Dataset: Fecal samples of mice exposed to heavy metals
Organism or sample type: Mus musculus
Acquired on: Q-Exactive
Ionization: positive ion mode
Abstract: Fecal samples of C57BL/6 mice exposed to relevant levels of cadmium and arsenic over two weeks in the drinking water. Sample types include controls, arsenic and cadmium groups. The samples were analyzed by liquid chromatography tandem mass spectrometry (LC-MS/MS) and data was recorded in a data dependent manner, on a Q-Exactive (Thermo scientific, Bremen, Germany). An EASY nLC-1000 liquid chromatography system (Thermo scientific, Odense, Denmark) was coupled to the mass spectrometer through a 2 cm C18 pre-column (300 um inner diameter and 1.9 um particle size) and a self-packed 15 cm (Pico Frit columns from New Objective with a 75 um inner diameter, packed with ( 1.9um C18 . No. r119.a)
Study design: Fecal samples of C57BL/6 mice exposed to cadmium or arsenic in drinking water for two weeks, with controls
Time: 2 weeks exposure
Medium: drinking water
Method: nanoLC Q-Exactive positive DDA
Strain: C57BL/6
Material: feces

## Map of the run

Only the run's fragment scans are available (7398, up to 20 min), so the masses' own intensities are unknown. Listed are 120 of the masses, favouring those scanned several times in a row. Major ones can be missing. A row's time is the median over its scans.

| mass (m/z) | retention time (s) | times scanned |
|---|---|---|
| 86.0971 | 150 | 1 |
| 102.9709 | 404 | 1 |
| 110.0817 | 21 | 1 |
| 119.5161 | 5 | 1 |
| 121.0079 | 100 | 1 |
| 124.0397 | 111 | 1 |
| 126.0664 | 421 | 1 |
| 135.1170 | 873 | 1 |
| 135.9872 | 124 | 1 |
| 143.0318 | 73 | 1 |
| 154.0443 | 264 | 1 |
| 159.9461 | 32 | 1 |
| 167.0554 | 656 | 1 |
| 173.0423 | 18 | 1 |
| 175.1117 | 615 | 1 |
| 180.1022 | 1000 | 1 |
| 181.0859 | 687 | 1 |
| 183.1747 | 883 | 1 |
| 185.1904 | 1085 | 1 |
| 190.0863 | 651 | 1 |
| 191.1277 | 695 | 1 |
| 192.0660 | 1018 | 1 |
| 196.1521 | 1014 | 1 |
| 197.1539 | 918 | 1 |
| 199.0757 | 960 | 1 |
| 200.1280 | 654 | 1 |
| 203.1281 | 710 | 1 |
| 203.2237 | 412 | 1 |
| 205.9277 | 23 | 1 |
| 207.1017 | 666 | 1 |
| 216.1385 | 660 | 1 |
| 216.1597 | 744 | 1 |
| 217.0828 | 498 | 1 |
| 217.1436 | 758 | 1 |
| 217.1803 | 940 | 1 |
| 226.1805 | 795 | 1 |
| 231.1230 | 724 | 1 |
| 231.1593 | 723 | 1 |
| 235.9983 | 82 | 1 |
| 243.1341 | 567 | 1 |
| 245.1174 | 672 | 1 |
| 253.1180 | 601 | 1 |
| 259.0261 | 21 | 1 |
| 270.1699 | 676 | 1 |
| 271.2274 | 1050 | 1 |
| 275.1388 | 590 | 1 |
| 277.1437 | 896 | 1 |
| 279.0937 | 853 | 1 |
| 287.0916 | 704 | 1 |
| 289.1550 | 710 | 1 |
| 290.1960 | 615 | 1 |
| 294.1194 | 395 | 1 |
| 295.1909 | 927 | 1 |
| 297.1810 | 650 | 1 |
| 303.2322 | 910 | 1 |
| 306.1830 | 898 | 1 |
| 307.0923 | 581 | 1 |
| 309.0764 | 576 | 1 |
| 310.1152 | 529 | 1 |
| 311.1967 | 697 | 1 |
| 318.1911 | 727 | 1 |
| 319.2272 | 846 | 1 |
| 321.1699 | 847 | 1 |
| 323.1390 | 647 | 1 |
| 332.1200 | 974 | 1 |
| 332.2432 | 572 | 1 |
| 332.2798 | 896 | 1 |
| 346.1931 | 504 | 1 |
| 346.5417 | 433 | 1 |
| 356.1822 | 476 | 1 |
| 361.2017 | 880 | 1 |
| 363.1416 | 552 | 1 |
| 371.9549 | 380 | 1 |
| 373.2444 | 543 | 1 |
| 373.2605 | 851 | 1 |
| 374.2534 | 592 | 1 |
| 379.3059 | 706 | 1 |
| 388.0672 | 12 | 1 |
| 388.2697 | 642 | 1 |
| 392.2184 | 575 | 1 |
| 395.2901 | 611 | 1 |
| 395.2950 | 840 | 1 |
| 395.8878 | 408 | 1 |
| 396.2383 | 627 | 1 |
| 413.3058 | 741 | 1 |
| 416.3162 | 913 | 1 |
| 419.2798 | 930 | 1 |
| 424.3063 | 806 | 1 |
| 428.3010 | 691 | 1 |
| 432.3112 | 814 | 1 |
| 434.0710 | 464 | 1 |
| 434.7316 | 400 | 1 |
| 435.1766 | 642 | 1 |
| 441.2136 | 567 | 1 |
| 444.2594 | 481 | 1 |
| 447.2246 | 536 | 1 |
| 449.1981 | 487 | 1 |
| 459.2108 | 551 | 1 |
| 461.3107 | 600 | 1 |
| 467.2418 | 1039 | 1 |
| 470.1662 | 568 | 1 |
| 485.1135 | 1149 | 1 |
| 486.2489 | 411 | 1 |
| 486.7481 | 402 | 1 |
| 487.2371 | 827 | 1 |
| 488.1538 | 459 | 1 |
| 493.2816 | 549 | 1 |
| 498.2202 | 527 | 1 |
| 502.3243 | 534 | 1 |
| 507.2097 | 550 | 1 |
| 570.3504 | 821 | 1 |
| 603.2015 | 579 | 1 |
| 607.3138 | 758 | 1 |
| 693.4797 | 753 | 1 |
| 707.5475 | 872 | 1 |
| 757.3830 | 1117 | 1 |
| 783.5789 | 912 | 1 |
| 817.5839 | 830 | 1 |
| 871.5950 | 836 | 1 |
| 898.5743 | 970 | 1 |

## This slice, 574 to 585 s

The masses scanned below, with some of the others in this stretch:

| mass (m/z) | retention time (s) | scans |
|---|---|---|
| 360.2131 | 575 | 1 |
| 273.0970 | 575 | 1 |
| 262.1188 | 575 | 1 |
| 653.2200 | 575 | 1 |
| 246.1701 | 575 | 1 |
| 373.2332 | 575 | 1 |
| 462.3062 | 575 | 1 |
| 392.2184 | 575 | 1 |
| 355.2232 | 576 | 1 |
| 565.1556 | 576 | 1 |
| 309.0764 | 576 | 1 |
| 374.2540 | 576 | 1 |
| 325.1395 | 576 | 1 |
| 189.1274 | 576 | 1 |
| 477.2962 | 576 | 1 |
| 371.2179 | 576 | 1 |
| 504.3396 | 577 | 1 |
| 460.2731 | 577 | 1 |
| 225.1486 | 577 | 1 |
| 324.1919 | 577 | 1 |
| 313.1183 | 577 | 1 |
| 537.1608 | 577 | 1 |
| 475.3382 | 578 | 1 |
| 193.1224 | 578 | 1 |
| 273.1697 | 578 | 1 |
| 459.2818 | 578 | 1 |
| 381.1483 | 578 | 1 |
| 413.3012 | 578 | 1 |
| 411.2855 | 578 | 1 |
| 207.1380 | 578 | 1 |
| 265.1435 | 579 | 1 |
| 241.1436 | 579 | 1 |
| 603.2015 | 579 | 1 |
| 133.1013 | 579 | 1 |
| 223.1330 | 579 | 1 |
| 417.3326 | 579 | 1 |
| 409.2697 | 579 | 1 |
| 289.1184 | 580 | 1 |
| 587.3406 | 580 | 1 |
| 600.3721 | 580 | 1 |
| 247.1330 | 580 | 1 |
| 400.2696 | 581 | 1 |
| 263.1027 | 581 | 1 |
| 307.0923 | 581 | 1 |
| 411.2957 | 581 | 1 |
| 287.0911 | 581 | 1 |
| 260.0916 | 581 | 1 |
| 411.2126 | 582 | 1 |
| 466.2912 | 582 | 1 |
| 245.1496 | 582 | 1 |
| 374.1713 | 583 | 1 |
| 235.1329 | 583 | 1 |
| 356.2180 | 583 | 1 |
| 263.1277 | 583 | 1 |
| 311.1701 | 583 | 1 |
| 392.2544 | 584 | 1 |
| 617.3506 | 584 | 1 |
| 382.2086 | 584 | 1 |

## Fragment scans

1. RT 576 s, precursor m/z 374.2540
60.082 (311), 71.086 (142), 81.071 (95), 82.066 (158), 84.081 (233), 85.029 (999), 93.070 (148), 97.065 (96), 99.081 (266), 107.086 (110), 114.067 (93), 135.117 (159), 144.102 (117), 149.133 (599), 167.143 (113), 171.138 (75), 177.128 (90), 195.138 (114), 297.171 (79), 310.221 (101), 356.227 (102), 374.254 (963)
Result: Level 3: CAR 12:1;O2 | C19H35NO6 | [M+H]+. The places of the oxygens and of any double bond are not determined.
Peaks:
  m/z 60.082 C3H10N+
  m/z 71.086 C5H11+
  m/z 81.071 C6H9+
  m/z 82.066 C5H8N+
  m/z 84.081 C5H10N+
  m/z 85.029 C4H5O2+
  m/z 93.070 C7H9+
  m/z 97.065 C6H9O+
  m/z 99.081 C6H11O+
  m/z 107.086 C8H11+
  m/z 135.117 C10H15+
  m/z 144.102 C7H14NO2+
  m/z 149.133 C11H17+
  m/z 167.143 C11H19O+
  m/z 171.138 C10H19O2+
  m/z 177.128 C12H17O+
  m/z 195.138 C12H19O2+
  m/z 297.171 C16H25O5+
  m/z 374.254 C19H36NO6+ (precursor)

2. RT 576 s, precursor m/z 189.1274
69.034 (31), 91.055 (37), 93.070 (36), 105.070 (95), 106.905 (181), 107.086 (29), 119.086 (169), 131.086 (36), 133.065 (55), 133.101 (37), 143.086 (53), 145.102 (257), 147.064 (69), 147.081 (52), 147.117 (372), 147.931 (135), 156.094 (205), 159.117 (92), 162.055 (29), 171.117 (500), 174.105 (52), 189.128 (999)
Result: The ion is C13H17O+.
Peaks:
  m/z 69.034 C4H5O+
  m/z 91.055 C7H7+ (loss of C6H10O)
  m/z 93.070 C7H9+ (loss of C6H8O)
  m/z 105.070 C8H9+ (loss of C5H8O)
  m/z 107.086 C8H11+ (loss of C5H6O)
  m/z 119.086 C9H11+ (loss of C4H6O)
  m/z 131.086 C10H11+ (loss of C3H6O)
  m/z 133.065 C9H9O+ (loss of C4H8)
  m/z 133.101 C10H13+ (loss of C3H4O)
  m/z 143.086 C11H11+ (loss of C2H6O)
  m/z 145.102 C11H13+ (loss of C2H4O)
  m/z 147.081 C10H11O+ (loss of C3H6)
  m/z 147.117 C11H15+ (loss of C2H2O)
  m/z 156.094 C12H12+•
  m/z 159.117 C12H15+ (loss of CH2O)
  m/z 171.117 C13H15+ (loss of H2O)
  m/z 174.105 C12H14O+•
  m/z 189.128 C13H17O+ (precursor)

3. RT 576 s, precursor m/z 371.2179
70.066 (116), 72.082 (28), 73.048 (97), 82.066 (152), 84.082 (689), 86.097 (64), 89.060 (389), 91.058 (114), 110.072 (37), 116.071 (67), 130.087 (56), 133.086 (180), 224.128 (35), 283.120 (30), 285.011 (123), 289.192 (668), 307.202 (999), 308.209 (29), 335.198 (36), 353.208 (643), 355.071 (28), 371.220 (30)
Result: Ion formula probably C18H31N2O6+.
Peaks:
  m/z 70.066 C4H8N+
  m/z 82.066 C5H8N+
  m/z 84.082 C5H10N+
  m/z 86.097 C5H12N+
  m/z 89.060 C4H9O2+
  m/z 116.071 C5H10NO2+
  m/z 130.087 C6H12NO2+
  m/z 133.086 C6H13O3+
  m/z 289.192 C17H25N2O2+
  m/z 307.202 C17H27N2O3+ (loss of CH2O2 + H2O)
  m/z 353.208 C18H29N2O5+ (loss of H2O)
  m/z 371.220 C18H31N2O6+ (precursor)

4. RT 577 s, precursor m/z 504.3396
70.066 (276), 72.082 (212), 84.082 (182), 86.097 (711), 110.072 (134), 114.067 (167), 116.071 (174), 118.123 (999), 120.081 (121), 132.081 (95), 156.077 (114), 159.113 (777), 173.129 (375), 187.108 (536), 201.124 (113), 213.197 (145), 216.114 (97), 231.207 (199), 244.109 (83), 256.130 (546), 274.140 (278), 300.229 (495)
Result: Ion formula probably C23H46N5O7+.
Peaks:
  m/z 70.066 C4H8N+
  m/z 72.082 C4H10N+
  m/z 84.082 C5H10N+
  m/z 86.097 C5H12N+
  m/z 110.072 C5H8N3+
  m/z 114.067 C4H8N3O+
  m/z 116.071 C5H10NO2+
  m/z 118.123 C6H16NO+
  m/z 120.081 C8H10N+
  m/z 132.081 C9H10N+
  m/z 156.077 C6H10N3O2+
  m/z 159.113 C7H15N2O2+
  m/z 173.129 C8H17N2O2+
  m/z 187.108 C8H15N2O3+
  m/z 201.124 C9H17N2O3+
  m/z 213.197 C12H25N2O+
  m/z 216.114 C12H14N3O+
  m/z 231.207 C12H27N2O2+
  m/z 244.109 C13H14N3O2+
  m/z 256.130 C11H18N3O4+
  m/z 274.140 C11H20N3O5+
  m/z 300.229 C15H30N3O3+

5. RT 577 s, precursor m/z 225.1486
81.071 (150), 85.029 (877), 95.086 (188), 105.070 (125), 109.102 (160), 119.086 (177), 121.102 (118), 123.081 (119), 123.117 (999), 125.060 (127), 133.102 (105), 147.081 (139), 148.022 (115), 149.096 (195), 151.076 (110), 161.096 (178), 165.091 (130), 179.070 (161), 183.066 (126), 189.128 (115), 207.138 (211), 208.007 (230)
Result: C13H21O3+; most likely C13H20O3 as [M+H]+. No structure assigned.
Peaks:
  m/z 81.071 C6H9+
  m/z 85.029 C4H5O2+
  m/z 95.086 C7H11+
  m/z 105.070 C8H9+
  m/z 109.102 C8H13+
  m/z 119.086 C9H11+
  m/z 121.102 C9H13+
  m/z 123.081 C8H11O+
  m/z 123.117 C9H15+
  m/z 125.060 C7H9O2+
  m/z 133.102 C10H13+ (loss of C3H8O3)
  m/z 147.081 C10H11O+
  m/z 149.096 C10H13O+ (loss of C3H8O2)
  m/z 151.076 C9H11O2+ (loss of C4H10O)
  m/z 161.096 C11H13O+
  m/z 165.091 C10H13O2+ (loss of C3H8O)
  m/z 189.128 C13H17O+ (loss of 2 H2O)
  m/z 207.138 C13H19O2+ (loss of H2O)

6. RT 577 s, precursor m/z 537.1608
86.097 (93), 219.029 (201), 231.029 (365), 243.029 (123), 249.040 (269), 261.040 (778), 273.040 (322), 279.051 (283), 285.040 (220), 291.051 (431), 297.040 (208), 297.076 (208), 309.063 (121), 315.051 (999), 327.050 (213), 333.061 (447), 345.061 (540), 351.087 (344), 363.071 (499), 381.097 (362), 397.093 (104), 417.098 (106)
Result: C25H29O13+; most likely C25H28O13 as [M+H]+. No structure assigned.
Peaks:
  m/z 219.029 C11H7O5+
  m/z 231.029 C12H7O5+
  m/z 243.029 C13H7O5+
  m/z 249.040 C12H9O6+
  m/z 261.040 C13H9O6+
  m/z 273.040 C14H9O6+
  m/z 279.051 C13H11O7+
  m/z 285.040 C15H9O6+
  m/z 291.051 C14H11O7+
  m/z 297.040 C16H9O6+
  m/z 297.076 C17H13O5+
  m/z 309.063 C14H13O8+
  m/z 315.051 C16H11O7+
  m/z 327.050 C17H11O7+
  m/z 333.061 C16H13O8+
  m/z 345.061 C17H13O8+
  m/z 363.071 C17H15O9+
  m/z 417.098 C24H17O7+
Chance of each structure for C25H28O13 [M+H]+:
  O=C1CC(c2ccc(O)cc2)Oc2c1c(O)c(C1OCC(O)C(O)C1O)c(O)c2C1OCC(O)C(O)C1O (20%)
  something else (80%)

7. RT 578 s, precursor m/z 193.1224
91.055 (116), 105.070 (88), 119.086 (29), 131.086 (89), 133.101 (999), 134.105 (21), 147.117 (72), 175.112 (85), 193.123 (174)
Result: The ion is C12H17O2+.
Peaks:
  m/z 91.055 C7H7+
  m/z 105.070 C8H9+ (loss of C4H8O2)
  m/z 131.086 C10H11+ (loss of C2H6O2)
  m/z 133.101 C10H13+ (loss of C2H4O2)
  m/z 147.117 C11H15+ (loss of CH2O2)
  m/z 175.112 C12H15O+ (loss of H2O)
  m/z 193.123 C12H17O2+ (precursor)

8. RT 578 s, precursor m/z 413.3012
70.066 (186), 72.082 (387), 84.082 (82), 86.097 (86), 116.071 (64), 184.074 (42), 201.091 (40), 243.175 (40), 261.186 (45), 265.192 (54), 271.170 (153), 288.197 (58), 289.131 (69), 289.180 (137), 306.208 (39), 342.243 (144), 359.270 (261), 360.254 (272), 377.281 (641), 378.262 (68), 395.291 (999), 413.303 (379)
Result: C22H41N2O5+; most likely C22H40N2O5 as [M+H]+. No structure assigned.
Peaks:
  m/z 70.066 C4H8N+
  m/z 72.082 C4H10N+
  m/z 84.082 C5H10N+
  m/z 86.097 C5H12N+
  m/z 116.071 C5H10NO2+
  m/z 201.091 C13H13O2+
  m/z 265.192 C15H25N2O2+
  m/z 342.243 C22H32NO2+
  m/z 359.270 C22H35N2O2+ (loss of 3 H2O)
  m/z 360.254 C22H34NO3+ (loss of 2 H2O + NH3)
  m/z 377.281 C22H37N2O3+ (loss of 2 H2O)
  m/z 395.291 C22H39N2O4+ (loss of H2O)
  m/z 413.303 C22H41N2O5+ (precursor)

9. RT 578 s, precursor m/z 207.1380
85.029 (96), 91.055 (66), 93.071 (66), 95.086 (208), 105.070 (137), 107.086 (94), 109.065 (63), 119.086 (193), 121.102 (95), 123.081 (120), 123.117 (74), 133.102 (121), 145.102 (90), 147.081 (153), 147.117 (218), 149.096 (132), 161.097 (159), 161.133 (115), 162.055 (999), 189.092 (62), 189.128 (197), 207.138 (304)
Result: The ion is C13H19O2+.
Peaks:
  m/z 85.029 C4H5O2+
  m/z 91.055 C7H7+
  m/z 93.071 C7H9+
  m/z 95.086 C7H11+
  m/z 105.070 C8H9+
  m/z 107.086 C8H11+
  m/z 109.065 C7H9O+ (loss of C6H10O)
  m/z 119.086 C9H11+ (loss of C4H8O2)
  m/z 121.102 C9H13+ (loss of C4H6O2)
  m/z 123.081 C8H11O+ (loss of C5H8O)
  m/z 123.117 C9H15+ (loss of C4H4O2)
  m/z 133.102 C10H13+ (loss of C3H6O2)
  m/z 145.102 C11H13+ (loss of C2H6O2)
  m/z 147.081 C10H11O+ (loss of C3H8O)
  m/z 147.117 C11H15+ (loss of C2H4O2)
  m/z 149.096 C10H13O+ (loss of C3H6O)
  m/z 161.097 C11H13O+ (loss of C2H6O)
  m/z 161.133 C12H17+ (loss of CH2O2)
  m/z 189.128 C13H17O+ (loss of H2O)
  m/z 207.138 C13H19O2+ (precursor)

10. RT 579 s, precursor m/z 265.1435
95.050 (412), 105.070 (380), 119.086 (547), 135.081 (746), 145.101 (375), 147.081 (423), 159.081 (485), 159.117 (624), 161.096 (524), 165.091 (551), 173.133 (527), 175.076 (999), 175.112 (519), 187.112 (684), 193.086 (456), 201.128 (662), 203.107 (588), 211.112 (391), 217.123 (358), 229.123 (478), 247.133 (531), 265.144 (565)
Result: The ion is C15H21O4+.
Peaks:
  m/z 95.050 C6H7O+
  m/z 105.070 C8H9+
  m/z 119.086 C9H11+
  m/z 135.081 C9H11O+
  m/z 145.101 C11H13+
  m/z 147.081 C10H11O+
  m/z 159.081 C11H11O+
  m/z 159.117 C12H15+
  m/z 161.096 C11H13O+
  m/z 165.091 C10H13O2+
  m/z 173.133 C13H17+ (loss of C2H4O4)
  m/z 175.076 C11H11O2+ (loss of C4H10O2)
  m/z 175.112 C12H15O+ (loss of C3H6O3)
  m/z 187.112 C13H15O+ (loss of C2H6O3)
  m/z 193.086 C11H13O3+ (loss of C4H8O)
  m/z 201.128 C14H17O+ (loss of CH2O2 + H2O)
  m/z 203.107 C13H15O2+ (loss of C2H6O2)
  m/z 211.112 C15H15O+ (loss of 3 H2O)
  m/z 217.123 C14H17O2+ (loss of CH4O2)
  m/z 229.123 C15H17O2+ (loss of 2 H2O)
  m/z 247.133 C15H19O3+ (loss of H2O)
  m/z 265.144 C15H21O4+ (precursor)

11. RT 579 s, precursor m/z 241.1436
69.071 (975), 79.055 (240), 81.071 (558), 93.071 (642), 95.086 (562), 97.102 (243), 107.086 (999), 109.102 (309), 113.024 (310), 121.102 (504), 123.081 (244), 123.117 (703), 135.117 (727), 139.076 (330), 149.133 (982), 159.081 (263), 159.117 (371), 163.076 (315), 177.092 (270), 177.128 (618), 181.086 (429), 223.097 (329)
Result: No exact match. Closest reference: 5-(6-Methyl-6-hydroxyheptyl)furan-2(5H)-one, CC(C)(O)CCCCCC1C=CC(=O)O1 ([M+H-H2O]+ 195.1380), shifted by +46.0055 (+CH2O2). Ion formula C13H21O4+. Treat the relationship as a lead only.
Peaks:
  m/z 69.071 C5H9+
  m/z 79.055 C6H7+
  m/z 81.071 C6H9+
  m/z 93.071 C7H9+
  m/z 95.086 C7H11+
  m/z 97.102 C7H13+
  m/z 107.086 C8H11+
  m/z 109.102 C8H13+
  m/z 121.102 C9H13+
  m/z 123.117 C9H15+
  m/z 135.117 C10H15+
  m/z 139.076 C8H11O2+
  m/z 149.133 C11H17+ (loss of C2H4O4)
  m/z 159.117 C12H15+
  m/z 163.076 C10H11O2+
  m/z 177.092 C11H13O2+
  m/z 177.128 C12H17O+ (loss of CH2O2 + H2O)
  m/z 181.086 C10H13O3+ (loss of C3H8O)

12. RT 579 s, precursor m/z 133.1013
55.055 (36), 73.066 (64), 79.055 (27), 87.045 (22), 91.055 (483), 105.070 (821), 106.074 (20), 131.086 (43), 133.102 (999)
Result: The ion is C10H13+.
Peaks:
  m/z 55.055 C4H7+ (loss of C6H6)
  m/z 91.055 C7H7+ (loss of C3H6)
  m/z 105.070 C8H9+ (loss of C2H4)
  m/z 133.102 C10H13+ (precursor)

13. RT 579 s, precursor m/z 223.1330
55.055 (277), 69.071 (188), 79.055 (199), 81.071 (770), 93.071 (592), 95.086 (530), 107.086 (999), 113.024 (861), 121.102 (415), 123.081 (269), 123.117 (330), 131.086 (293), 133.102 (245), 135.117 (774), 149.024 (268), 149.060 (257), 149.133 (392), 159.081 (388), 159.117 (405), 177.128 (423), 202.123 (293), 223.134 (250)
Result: The ion is C13H19O3+.
Peaks:
  m/z 55.055 C4H7+
  m/z 69.071 C5H9+
  m/z 79.055 C6H7+
  m/z 81.071 C6H9+
  m/z 93.071 C7H9+
  m/z 95.086 C7H11+
  m/z 107.086 C8H11+
  m/z 113.024 C5H5O3+
  m/z 121.102 C9H13+
  m/z 123.081 C8H11O+
  m/z 123.117 C9H15+
  m/z 131.086 C10H11+ (loss of C3H8O3)
  m/z 133.102 C10H13+ (loss of C3H6O3)
  m/z 135.117 C10H15+ (loss of C3H4O3)
  m/z 149.060 C9H9O2+ (loss of C4H10O)
  m/z 149.133 C11H17+ (loss of C2H2O3)
  m/z 159.081 C11H11O+
  m/z 159.117 C12H15+ (loss of CH2O2 + H2O)
  m/z 177.128 C12H17O+ (loss of CH2O2)
  m/z 223.134 C13H19O3+ (precursor)

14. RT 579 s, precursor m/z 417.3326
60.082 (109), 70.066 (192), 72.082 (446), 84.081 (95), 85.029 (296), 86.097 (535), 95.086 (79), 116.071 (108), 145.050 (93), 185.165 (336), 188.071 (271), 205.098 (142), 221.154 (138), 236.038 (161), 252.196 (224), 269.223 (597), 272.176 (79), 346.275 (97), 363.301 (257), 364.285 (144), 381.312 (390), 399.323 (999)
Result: C22H45N2O5+; most likely C22H44N2O5 as [M+H]+. No structure assigned.
Peaks:
  m/z 60.082 C3H10N+
  m/z 70.066 C4H8N+
  m/z 72.082 C4H10N+
  m/z 84.081 C5H10N+
  m/z 85.029 C4H5O2+
  m/z 86.097 C5H12N+
  m/z 95.086 C7H11+
  m/z 116.071 C5H10NO2+
  m/z 145.050 C6H9O4+
  m/z 185.165 C10H21N2O+
  m/z 221.154 C14H21O2+
  m/z 269.223 C15H29N2O2+
  m/z 346.275 C22H36NO2+
  m/z 363.301 C22H39N2O2+ (loss of 3 H2O)
  m/z 364.285 C22H38NO3+ (loss of 2 H2O + NH3)
  m/z 381.312 C22H41N2O3+ (loss of 2 H2O)
  m/z 399.323 C22H43N2O4+ (loss of H2O)

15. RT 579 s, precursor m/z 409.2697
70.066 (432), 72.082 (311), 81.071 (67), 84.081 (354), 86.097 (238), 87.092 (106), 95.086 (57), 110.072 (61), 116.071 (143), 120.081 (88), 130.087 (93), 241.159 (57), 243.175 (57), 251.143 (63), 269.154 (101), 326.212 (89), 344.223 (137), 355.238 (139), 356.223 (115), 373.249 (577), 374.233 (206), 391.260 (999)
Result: Formula C22H36N2O5 ([M+H]+), rings plus double bonds: 6. No structure assigned.
Peaks:
  m/z 70.066 C4H8N+
  m/z 72.082 C4H10N+
  m/z 81.071 C6H9+
  m/z 84.081 C5H10N+
  m/z 86.097 C5H12N+
  m/z 87.092 C4H11N2+
  m/z 95.086 C7H11+
  m/z 116.071 C5H10NO2+
  m/z 120.081 C8H10N+
  m/z 130.087 C6H12NO2+
  m/z 243.175 C17H23O+
  m/z 326.212 C21H28NO2+
  m/z 344.223 C21H30NO3+
  m/z 355.238 C22H31N2O2+ (loss of 3 H2O)
  m/z 356.223 C22H30NO3+ (loss of 2 H2O + NH3)
  m/z 373.249 C22H33N2O3+ (loss of 2 H2O)
  m/z 374.233 C22H32NO4+ (loss of H2O + NH3)
  m/z 391.260 C22H35N2O4+ (loss of H2O)

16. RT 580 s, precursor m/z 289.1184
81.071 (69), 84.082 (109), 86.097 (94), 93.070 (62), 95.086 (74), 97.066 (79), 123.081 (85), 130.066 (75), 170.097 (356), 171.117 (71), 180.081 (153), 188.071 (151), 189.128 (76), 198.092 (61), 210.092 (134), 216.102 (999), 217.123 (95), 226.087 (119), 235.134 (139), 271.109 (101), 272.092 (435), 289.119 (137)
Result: C15H17N2O4+; most likely C15H16N2O4 as [M+H]+. No structure assigned.
Peaks:
  m/z 81.071 C6H9+
  m/z 84.082 C5H10N+
  m/z 86.097 C5H12N+
  m/z 93.070 C7H9+
  m/z 95.086 C7H11+
  m/z 97.066 C6H9O+
  m/z 123.081 C8H11O+
  m/z 130.066 C9H8N+
  m/z 170.097 C12H12N+
  m/z 171.117 C13H15+
  m/z 180.081 C13H10N+
  m/z 188.071 C11H10NO2+
  m/z 189.128 C13H17O+ (loss of C2N2O3)
  m/z 198.092 C13H12NO+ (loss of C2H5NO3)
  m/z 210.092 C14H12NO+ (loss of CH5NO3)
  m/z 216.102 C13H14NO2+ (loss of C2H3NO2)
  m/z 217.123 C14H17O2+ (loss of CN2O2)
  m/z 226.087 C14H12NO2+ (loss of CH5NO2)
  m/z 271.109 C15H15N2O3+ (loss of H2O)
  m/z 272.092 C15H14NO4+ (loss of NH3)
  m/z 289.119 C15H17N2O4+ (precursor)
Chance of each structure for C15H16N2O4 [M+H]+:
  O=C(O)CCC1NC(C(=O)O)Cc2c1[nH]c1ccccc21 (38%)
  something else (62%)

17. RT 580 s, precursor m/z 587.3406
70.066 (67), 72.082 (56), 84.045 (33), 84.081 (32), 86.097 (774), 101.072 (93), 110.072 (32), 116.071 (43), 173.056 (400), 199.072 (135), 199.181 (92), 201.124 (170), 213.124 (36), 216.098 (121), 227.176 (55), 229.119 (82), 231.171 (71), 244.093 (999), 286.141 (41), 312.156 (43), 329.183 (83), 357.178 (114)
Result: C26H47N6O9+; most likely C26H46N6O9 as [M+H]+. No structure assigned. Class: Carboxylic acids and derivatives.
Peaks:
  m/z 70.066 C4H8N+
  m/z 72.082 C4H10N+
  m/z 86.097 C5H12N+
  m/z 101.072 C4H9N2O+
  m/z 116.071 C5H10NO2+
  m/z 173.056 C6H9N2O4+
  m/z 199.072 C8H11N2O4+
  m/z 199.181 C11H23N2O+
  m/z 201.124 C9H17N2O3+
  m/z 216.098 C8H14N3O4+
  m/z 227.176 C12H23N2O2+
  m/z 229.119 C10H17N2O4+
  m/z 231.171 C11H23N2O3+
  m/z 244.093 C9H14N3O5+
  m/z 286.141 C12H20N3O5+
  m/z 312.156 C14H22N3O5+
  m/z 357.178 C15H25N4O6+

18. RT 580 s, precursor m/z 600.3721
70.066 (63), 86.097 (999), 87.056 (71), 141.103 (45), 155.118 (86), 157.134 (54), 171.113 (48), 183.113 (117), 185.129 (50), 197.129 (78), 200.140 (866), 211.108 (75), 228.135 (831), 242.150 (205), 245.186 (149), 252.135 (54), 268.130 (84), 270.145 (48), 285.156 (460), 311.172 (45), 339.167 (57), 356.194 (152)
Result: Fragments with one fitting formula: 87.056 C3H7N2O+, 86.097 C5H12N+, 70.066 C4H8N+. Often a marker: 86.097 (leucine or isoleucine immonium); isomers are possible.

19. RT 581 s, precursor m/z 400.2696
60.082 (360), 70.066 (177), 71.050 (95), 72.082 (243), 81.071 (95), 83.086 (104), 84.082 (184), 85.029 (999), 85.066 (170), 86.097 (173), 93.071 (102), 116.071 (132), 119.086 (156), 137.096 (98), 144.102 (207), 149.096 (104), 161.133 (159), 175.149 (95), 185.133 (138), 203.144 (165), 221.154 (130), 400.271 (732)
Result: acylcarnitine; CAR 14:2;O2; C21H37NO6; [M+H]+.
Peaks:
  m/z 60.082 C3H10N+
  m/z 70.066 C4H8N+
  m/z 71.050 C4H7O+
  m/z 72.082 C4H10N+
  m/z 81.071 C6H9+
  m/z 83.086 C6H11+
  m/z 84.082 C5H10N+
  m/z 85.029 C4H5O2+
  m/z 85.066 C5H9O+
  m/z 86.097 C5H12N+
  m/z 93.071 C7H9+
  m/z 116.071 C5H10NO2+
  m/z 119.086 C9H11+
  m/z 137.096 C9H13O+
  m/z 144.102 C7H14NO2+
  m/z 149.096 C10H13O+
  m/z 161.133 C12H17+
  m/z 175.149 C13H19+
  m/z 185.133 C14H17+
  m/z 203.144 C14H19O+
  m/z 221.154 C14H21O2+
  m/z 400.271 C21H38NO6+ (precursor)

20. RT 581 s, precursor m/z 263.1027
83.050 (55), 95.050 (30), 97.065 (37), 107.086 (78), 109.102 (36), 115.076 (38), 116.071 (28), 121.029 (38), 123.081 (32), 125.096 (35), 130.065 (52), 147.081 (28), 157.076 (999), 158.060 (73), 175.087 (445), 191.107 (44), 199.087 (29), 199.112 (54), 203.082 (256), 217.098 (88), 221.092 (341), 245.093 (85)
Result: C13H15N2O4+; most likely C13H14N2O4 as [M+H]+. No structure assigned.
Peaks:
  m/z 83.050 C5H7O+
  m/z 107.086 C8H11+
  m/z 130.065 C9H8N+
  m/z 157.076 C10H9N2+
  m/z 158.060 C10H8NO+
  m/z 175.087 C10H11N2O+ (loss of C3H4O3)
  m/z 191.107 C12H15O2+ (loss of CN2O2)
  m/z 203.082 C11H11N2O2+ (loss of C2H4O2)
  m/z 217.098 C12H13N2O2+ (loss of CH2O2)
  m/z 221.092 C11H13N2O3+ (loss of C2H2O)
  m/z 245.093 C13H13N2O3+ (loss of H2O)
Chance of each structure for C13H14N2O4 [M+H]+:
  CC(=O)N1C(C(=O)O)CC2(O)c3ccccc3NC12 (23%)
  2-acetamido-3-(2-oxo-1,3-dihydroindol-3-yl)propanoic acid, CC(=O)NC(CC1C(=O)Nc2ccccc21)C(=O)O (6%)
  2-[acetyl(hydroxy)amino]-3-(1H-indol-3-yl)propanoic acid, CC(=O)N(O)C(Cc1c[nH]c2ccccc12)C(=O)O (3%)
  something else (68%)

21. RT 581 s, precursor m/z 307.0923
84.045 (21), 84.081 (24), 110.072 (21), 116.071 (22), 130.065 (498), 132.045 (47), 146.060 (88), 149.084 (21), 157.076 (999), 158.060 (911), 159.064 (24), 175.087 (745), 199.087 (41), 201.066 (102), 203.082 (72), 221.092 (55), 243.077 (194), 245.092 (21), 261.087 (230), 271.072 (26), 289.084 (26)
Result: C14H15N2O6+; most likely C14H14N2O6 as [M+H]+. No structure assigned.
Peaks:
  m/z 130.065 C9H8N+
  m/z 132.045 C8H6NO+
  m/z 146.060 C9H8NO+
  m/z 157.076 C10H9N2+
  m/z 158.060 C10H8NO+
  m/z 175.087 C10H11N2O+
  m/z 199.087 C12H11N2O+
  m/z 201.066 C11H9N2O2+
  m/z 203.082 C11H11N2O2+
  m/z 221.092 C11H13N2O3+ (loss of C3H2O3)
  m/z 243.077 C13H11N2O3+ (loss of CH2O2 + H2O)
  m/z 261.087 C13H13N2O4+ (loss of CH2O2)

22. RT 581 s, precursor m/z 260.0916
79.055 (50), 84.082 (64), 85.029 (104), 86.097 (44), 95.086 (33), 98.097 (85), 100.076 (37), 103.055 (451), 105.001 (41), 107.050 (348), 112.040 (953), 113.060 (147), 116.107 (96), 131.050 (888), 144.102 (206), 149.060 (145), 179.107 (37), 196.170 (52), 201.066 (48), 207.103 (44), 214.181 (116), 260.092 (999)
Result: Ion formula probably C14H14NO4+. A better scan would help confirm this.
Peaks:
  m/z 79.055 C6H7+
  m/z 85.029 C4H5O2+
  m/z 103.055 C8H7+
  m/z 107.050 C7H7O+
  m/z 112.040 C5H6NO2+
  m/z 113.060 C6H9O2+
  m/z 131.050 C9H7O+
  m/z 149.060 C9H9O2+
  m/z 260.092 C14H14NO4+ (precursor)

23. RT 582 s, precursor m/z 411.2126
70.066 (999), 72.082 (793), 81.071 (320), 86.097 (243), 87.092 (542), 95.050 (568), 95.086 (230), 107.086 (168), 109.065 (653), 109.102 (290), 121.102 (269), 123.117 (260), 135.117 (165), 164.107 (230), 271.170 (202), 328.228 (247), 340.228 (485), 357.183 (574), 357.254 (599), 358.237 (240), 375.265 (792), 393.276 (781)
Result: C20H31N2O7+; most likely C20H30N2O7 as [M+H]+. No structure assigned. A better scan would help confirm this.
Peaks:
  m/z 70.066 C4H8N+
  m/z 72.082 C4H10N+
  m/z 81.071 C6H9+
  m/z 86.097 C5H12N+
  m/z 87.092 C4H11N2+
  m/z 95.050 C6H7O+
  m/z 95.086 C7H11+
  m/z 107.086 C8H11+
  m/z 109.065 C7H9O+
  m/z 109.102 C8H13+
  m/z 121.102 C9H13+
  m/z 123.117 C9H15+
  m/z 135.117 C10H15+
  m/z 164.107 C10H14NO+
  m/z 271.170 C18H23O2+
  m/z 357.183 C20H25N2O4+ (loss of 3 H2O)

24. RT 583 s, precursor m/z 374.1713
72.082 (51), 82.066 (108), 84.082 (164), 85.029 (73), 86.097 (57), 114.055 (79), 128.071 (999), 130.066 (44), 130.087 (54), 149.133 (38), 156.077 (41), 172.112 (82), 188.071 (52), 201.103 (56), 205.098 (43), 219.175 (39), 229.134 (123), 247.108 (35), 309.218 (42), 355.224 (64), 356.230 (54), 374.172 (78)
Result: C19H24N3O5+; most likely C19H23N3O5 as [M+H]+. No structure assigned. Class: Carboxylic acids and derivatives.
Peaks:
  m/z 72.082 C4H10N+
  m/z 82.066 C5H8N+
  m/z 84.082 C5H10N+
  m/z 85.029 C4H5O2+
  m/z 86.097 C5H12N+
  m/z 114.055 C5H8NO2+
  m/z 128.071 C6H10NO2+
  m/z 130.066 C9H8N+
  m/z 130.087 C6H12NO2+
  m/z 156.077 C6H10N3O2+
  m/z 172.112 C12H14N+
  m/z 188.071 C11H10NO2+
  m/z 201.103 C12H13N2O+
  m/z 205.098 C11H13N2O2+
  m/z 229.134 C14H17N2O+
  m/z 374.172 C19H24N3O5+ (precursor)

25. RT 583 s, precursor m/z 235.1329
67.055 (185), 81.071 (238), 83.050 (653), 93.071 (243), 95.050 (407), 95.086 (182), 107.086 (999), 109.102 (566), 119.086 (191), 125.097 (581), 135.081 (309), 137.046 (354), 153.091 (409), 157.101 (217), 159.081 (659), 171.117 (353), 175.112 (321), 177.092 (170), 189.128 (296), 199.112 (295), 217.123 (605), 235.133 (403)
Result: Mass differences fit H2O to 217.123, CH2O2 to 189.128, C2H4O2 to 175.112, CH2O2 + H2O to 171.117. Fragments with one fitting formula: 171.117 C13H15+, 157.101 C12H13+, 119.086 C9H11+, 109.102 C8H13+, 107.086 C8H11+, 95.086 C7H11+, 95.050 C6H7O+, 93.071 C7H9+, 83.050 C5H7O+, 81.071 C6H9+, 67.055 C5H7+.

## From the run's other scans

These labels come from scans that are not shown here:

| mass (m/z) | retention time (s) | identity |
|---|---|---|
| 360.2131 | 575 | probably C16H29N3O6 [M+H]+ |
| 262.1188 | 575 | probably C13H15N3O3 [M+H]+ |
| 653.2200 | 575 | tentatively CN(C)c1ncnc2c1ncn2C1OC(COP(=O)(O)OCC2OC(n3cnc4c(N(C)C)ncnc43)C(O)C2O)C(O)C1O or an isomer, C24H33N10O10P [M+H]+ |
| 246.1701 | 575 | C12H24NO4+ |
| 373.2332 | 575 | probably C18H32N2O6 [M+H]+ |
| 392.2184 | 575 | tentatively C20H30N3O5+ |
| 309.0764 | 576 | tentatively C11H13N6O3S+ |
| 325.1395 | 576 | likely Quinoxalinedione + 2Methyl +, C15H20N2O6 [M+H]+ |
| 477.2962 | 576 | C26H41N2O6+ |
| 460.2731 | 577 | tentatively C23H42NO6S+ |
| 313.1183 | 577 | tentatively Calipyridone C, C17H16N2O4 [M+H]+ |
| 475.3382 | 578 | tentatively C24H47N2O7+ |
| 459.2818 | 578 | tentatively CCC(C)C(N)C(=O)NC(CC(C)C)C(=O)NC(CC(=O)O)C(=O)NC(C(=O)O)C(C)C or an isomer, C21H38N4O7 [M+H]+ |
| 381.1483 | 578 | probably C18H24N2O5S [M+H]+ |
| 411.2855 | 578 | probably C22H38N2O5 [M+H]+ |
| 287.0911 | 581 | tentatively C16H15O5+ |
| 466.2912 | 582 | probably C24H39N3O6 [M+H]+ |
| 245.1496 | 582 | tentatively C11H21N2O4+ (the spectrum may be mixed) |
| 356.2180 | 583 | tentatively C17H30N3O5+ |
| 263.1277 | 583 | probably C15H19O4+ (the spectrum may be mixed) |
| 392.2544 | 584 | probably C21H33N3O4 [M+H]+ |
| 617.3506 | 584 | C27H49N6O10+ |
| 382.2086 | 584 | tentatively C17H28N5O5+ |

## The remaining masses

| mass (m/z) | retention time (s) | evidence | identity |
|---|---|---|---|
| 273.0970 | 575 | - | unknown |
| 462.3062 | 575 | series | probably an ethoxylated polymer, in a series with steps of C2H4O |
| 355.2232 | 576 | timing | probably [M+H-H2O]+ of the molecule that gives 373.2332 (C18H32N2O6) |
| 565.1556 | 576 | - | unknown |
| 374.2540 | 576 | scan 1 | CAR 12:1;O2, C19H35NO6 [M+H]+, though it lies in a PEG-type series |
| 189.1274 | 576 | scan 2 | C13H17O+ |
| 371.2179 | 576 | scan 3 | tentatively C18H31N2O6+ |
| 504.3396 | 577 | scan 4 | tentatively C23H46N5O7+ |
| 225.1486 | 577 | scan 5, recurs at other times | probably C13H20O3 [M+H]+ (perhaps background, or a peak's tail) |
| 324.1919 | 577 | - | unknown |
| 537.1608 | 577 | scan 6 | probably C25H28O13 [M+H]+ |
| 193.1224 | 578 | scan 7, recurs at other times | C12H17O2+ (perhaps background, or a peak's tail) |
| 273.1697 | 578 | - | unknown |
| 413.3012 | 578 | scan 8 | probably C22H40N2O5 [M+H]+ |
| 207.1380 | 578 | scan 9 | C13H19O2+ |
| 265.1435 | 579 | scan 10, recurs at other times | C15H21O4+ (perhaps background, or a peak's tail) |
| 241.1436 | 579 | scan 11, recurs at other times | C13H21O4+ (perhaps background, or a peak's tail) |
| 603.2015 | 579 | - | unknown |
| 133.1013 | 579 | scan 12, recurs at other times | C10H13+ (perhaps background, or a peak's tail) |
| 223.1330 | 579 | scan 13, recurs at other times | C13H19O3+ (perhaps background, or a peak's tail) |
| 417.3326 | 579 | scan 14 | probably C22H44N2O5 [M+H]+ |
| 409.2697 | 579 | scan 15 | probably C22H36N2O5 [M+H]+ |
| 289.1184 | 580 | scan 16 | probably C15H16N2O4 [M+H]+ |
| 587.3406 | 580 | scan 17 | probably C26H46N6O9 [M+H]+ |
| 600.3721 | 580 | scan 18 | unknown |
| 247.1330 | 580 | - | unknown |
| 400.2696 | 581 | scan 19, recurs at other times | CAR 14:2;O2, C21H37NO6 [M+H]+ (perhaps background, or a peak's tail) |
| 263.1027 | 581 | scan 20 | probably C13H14N2O4 [M+H]+ |
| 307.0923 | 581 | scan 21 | probably C14H14N2O6 [M+H]+ |
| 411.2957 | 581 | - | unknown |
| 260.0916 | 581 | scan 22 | tentatively C14H14NO4+ |
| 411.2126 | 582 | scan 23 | probably C20H30N2O7 [M+H]+ |
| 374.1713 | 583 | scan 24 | probably C19H23N3O5 [M+H]+ |
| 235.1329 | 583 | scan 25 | unknown |
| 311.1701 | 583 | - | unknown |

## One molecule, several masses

- At 575 s, 2 masses probably come from one molecule, C18H32N2O6: 373.2332 [M+H]+ and 355.2232 [M+H-H2O]+.